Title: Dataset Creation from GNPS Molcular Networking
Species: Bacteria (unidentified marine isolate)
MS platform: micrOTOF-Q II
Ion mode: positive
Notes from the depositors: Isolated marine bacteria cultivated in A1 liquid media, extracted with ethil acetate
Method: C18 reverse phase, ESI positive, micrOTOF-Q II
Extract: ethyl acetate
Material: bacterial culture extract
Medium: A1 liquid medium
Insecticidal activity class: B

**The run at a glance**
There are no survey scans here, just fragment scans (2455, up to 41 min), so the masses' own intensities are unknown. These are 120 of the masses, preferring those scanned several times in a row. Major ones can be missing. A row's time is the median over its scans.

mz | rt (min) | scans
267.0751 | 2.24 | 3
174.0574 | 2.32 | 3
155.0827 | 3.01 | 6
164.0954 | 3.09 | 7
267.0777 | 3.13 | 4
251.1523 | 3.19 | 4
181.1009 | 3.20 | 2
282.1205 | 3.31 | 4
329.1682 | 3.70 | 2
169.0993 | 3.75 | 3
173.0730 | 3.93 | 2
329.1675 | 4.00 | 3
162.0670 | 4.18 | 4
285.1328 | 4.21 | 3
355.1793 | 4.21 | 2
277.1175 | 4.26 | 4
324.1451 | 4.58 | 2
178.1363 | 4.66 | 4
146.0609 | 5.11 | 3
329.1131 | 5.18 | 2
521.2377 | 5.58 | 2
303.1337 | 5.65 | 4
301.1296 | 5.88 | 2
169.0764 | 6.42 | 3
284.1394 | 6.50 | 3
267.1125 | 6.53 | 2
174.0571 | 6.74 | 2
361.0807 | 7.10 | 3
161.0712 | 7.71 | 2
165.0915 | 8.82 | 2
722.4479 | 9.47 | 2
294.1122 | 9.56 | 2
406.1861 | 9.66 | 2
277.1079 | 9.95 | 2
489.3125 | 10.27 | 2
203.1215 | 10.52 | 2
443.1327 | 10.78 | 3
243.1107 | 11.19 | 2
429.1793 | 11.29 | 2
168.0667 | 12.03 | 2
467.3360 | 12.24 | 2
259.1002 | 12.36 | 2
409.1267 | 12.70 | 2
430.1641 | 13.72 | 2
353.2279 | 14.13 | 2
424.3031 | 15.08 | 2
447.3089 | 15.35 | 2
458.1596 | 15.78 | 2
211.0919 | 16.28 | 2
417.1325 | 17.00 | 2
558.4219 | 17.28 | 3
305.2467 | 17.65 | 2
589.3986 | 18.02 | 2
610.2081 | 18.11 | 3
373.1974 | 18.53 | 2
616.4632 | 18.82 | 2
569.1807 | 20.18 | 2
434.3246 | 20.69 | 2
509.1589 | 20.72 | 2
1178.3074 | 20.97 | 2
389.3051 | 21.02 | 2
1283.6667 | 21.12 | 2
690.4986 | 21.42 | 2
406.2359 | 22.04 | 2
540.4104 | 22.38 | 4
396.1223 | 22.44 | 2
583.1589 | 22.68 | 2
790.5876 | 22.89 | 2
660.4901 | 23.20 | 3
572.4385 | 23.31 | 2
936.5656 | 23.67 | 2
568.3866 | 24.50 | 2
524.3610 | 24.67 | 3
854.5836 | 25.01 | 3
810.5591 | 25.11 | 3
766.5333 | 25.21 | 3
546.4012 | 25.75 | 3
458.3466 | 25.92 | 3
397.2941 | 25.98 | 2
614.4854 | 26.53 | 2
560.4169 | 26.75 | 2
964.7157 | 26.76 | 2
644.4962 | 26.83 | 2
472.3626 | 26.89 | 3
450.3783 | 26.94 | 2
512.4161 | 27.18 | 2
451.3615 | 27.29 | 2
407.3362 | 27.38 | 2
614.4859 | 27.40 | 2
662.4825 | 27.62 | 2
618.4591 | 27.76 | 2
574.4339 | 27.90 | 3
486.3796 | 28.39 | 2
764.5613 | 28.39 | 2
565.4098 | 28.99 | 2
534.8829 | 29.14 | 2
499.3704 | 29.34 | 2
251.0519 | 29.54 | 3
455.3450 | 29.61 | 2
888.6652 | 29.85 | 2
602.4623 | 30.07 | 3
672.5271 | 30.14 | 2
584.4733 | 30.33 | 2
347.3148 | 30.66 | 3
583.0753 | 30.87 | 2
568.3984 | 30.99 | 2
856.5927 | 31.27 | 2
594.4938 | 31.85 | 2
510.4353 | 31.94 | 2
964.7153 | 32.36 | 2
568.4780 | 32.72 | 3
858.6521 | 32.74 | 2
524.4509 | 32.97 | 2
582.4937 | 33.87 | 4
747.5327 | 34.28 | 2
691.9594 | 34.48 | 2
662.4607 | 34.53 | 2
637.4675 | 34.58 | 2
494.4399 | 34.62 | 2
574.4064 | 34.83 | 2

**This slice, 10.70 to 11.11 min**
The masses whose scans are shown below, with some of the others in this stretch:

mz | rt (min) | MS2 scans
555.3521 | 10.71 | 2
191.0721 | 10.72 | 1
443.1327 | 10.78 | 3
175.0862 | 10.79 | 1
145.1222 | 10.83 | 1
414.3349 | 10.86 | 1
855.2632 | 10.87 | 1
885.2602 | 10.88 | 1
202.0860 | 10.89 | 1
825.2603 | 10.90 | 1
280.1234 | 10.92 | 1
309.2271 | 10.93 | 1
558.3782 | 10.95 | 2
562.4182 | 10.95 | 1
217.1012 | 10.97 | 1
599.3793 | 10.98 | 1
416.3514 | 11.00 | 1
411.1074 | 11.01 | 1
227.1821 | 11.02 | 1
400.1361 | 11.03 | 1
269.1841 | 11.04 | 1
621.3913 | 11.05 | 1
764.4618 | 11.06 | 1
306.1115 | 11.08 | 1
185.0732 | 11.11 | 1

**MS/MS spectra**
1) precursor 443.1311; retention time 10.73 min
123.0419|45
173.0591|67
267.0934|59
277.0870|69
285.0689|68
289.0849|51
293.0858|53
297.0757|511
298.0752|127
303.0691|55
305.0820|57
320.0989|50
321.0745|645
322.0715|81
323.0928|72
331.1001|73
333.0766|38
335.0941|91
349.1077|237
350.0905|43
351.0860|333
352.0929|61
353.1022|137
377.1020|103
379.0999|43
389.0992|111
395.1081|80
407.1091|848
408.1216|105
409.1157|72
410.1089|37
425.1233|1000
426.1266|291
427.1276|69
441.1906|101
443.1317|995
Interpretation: Precursor loses 2 H2O to 407.1091, 3 H2O to 389.0992.

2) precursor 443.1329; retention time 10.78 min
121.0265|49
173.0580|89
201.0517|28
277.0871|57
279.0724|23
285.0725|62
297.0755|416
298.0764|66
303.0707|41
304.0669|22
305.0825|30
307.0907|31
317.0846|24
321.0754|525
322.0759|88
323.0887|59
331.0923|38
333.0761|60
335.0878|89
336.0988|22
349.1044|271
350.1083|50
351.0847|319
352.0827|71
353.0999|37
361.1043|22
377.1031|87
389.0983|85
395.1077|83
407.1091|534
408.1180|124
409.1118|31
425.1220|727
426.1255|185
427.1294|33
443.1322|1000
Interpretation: Precursor loses H2O to 425.1220, 2 H2O to 407.1091, 3 H2O to 389.0983, C6H10O4 to 297.0755. Ranked ion formulas (unconfirmed): C22H20N4NaO5+ 0.12; C18H24ClN4O7+ 0.10.

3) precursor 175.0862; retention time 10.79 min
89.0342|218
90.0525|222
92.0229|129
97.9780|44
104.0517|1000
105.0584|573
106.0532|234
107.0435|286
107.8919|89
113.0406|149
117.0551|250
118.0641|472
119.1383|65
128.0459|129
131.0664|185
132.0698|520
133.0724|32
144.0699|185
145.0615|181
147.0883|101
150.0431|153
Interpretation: Ion C10H11N2O+, likely [M+H]+ of C10H10N2O; structure open. Some main peaks are unassigned, so the spectrum may be mixed.

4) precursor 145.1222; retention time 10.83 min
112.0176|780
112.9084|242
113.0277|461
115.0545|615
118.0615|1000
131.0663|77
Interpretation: Ion C8H17O2+, likely [M+H]+ of C8H16O2; structure open. Some main peaks are unassigned, so the spectrum may be mixed.

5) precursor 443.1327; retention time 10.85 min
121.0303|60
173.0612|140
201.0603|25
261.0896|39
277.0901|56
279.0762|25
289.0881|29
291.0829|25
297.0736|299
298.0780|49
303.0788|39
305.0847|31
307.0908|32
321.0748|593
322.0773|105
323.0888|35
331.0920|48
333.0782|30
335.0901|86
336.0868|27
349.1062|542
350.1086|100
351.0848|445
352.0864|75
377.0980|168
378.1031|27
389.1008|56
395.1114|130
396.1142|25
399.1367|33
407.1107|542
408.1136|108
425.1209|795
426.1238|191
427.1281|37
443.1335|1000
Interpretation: Precursor loses H2O to 425.1209, 2 H2O to 407.1107, C6H10O4 to 297.0736.

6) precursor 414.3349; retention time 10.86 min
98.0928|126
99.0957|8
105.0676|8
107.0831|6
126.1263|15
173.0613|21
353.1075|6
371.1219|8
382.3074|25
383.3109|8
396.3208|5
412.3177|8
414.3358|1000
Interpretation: Ion C27H44NO2+, likely [M+H]+ of C27H43NO2; structure open.

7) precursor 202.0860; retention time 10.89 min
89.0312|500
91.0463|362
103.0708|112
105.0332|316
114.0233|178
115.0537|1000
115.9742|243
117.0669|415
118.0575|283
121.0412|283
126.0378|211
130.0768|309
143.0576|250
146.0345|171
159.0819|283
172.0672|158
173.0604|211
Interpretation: Best ion formula, uncertain: C12H12NO2+. Some main peaks are unassigned, so the spectrum may be mixed.

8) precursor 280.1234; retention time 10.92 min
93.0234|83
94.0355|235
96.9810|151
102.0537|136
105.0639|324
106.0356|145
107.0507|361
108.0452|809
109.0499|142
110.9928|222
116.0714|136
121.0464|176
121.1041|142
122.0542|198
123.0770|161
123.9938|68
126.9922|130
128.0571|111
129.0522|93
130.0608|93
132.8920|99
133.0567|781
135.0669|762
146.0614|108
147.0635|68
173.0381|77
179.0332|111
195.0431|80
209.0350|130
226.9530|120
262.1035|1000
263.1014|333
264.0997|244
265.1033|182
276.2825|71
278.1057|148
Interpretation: By mass alone: 116.0714 C5H10NO2+, 105.0639 C3H9N2O2+, 102.0537 C4H8NO2+.

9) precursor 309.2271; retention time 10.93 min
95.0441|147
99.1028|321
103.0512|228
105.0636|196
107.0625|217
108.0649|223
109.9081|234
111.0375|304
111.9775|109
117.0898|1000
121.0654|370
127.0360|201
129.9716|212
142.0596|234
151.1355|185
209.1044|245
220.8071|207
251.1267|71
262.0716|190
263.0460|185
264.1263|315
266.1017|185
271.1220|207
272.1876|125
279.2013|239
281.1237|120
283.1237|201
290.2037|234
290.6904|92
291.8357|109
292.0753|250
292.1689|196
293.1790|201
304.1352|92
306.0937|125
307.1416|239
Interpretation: By mass alone: 108.0649 C3H10NO3+, 105.0636 C3H9N2O2+.

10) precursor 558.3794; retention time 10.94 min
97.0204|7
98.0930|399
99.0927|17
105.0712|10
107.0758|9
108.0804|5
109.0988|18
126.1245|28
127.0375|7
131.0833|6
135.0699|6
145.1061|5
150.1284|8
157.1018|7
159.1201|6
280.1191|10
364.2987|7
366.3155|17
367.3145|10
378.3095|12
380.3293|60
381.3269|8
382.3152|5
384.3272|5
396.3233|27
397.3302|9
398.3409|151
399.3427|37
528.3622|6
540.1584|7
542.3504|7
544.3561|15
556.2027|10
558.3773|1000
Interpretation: Ion C33H52NO6+, likely [M+H]+ of C33H51NO6; structure open.

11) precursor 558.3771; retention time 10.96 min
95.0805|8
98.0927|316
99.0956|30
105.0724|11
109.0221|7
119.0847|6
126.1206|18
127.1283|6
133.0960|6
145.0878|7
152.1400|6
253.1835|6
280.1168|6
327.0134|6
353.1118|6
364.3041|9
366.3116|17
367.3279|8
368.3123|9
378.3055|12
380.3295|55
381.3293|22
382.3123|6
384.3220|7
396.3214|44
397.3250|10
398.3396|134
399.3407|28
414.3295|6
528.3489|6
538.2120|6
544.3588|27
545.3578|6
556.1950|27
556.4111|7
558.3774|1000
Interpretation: Ion C33H52NO6+, likely [M+H]+ of C33H51NO6; structure open.

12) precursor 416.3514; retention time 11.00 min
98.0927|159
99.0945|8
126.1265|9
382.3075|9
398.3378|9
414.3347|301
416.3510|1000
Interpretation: Ion formula C27H46NO2+; adduct and structure open.

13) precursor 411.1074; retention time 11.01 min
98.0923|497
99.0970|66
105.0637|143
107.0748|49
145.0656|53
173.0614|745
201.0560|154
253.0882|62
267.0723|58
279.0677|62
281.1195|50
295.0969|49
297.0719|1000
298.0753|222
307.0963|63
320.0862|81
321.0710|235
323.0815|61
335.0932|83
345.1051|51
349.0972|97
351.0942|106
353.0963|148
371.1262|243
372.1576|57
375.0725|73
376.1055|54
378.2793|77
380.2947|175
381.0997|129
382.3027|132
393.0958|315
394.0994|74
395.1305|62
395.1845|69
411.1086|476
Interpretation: Precursor loses H2O to 393.0958. By mass alone: 105.0637 C3H9N2O2+.

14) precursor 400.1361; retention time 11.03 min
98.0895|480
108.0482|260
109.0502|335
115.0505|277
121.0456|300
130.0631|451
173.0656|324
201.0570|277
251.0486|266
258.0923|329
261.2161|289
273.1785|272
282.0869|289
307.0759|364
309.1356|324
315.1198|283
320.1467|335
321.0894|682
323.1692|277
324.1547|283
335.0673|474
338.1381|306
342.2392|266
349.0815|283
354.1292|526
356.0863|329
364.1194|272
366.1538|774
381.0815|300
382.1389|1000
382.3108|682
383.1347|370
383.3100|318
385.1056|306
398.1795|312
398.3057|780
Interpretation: Precursor loses CH2O2 to 354.1292.

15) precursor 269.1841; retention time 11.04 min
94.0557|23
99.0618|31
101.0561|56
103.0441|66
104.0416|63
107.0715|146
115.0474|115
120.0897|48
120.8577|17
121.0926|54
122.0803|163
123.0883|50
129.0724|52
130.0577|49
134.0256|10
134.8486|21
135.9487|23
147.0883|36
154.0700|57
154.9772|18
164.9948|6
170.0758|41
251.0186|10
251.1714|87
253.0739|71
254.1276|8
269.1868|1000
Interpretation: Precursor loses H2O to 251.1714. By mass alone: 122.0803 C4H12NO3+.

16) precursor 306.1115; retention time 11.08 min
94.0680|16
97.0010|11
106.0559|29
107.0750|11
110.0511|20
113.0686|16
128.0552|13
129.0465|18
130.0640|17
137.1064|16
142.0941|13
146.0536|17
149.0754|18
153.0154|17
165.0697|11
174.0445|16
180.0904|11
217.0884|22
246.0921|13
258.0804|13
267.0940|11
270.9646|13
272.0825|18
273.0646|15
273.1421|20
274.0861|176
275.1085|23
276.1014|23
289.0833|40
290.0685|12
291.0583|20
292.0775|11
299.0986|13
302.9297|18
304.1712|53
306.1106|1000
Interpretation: Precursor loses NH3 to 289.0833, CH2O to 276.1014, CH4O to 274.0861.

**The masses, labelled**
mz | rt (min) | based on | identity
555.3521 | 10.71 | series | likely a PEG-type polymer or detergent, in a series with steps of C2H4O
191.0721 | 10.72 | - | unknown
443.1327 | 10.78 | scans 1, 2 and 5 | unknown
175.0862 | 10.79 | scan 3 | probably C10H10N2O [M+H]+ (the spectrum may be mixed)
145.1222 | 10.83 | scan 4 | probably C8H16O2 [M+H]+ (the spectrum may be mixed)
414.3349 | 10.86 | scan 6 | probably C27H43NO2 [M+H]+
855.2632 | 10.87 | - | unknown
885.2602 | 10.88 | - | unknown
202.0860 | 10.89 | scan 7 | tentatively C12H12NO2+ (the spectrum may be mixed)
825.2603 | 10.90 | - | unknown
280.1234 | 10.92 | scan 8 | unknown
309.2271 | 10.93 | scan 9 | unknown
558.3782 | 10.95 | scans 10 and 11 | probably C33H51NO6 [M+H]+
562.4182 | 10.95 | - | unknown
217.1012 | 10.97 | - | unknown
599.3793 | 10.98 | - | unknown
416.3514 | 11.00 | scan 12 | probably C27H46NO2+
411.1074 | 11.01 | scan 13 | unknown
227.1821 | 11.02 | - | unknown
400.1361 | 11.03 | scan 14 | unknown
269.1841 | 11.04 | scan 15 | unknown
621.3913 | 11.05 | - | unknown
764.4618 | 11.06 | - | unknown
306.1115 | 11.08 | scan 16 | unknown
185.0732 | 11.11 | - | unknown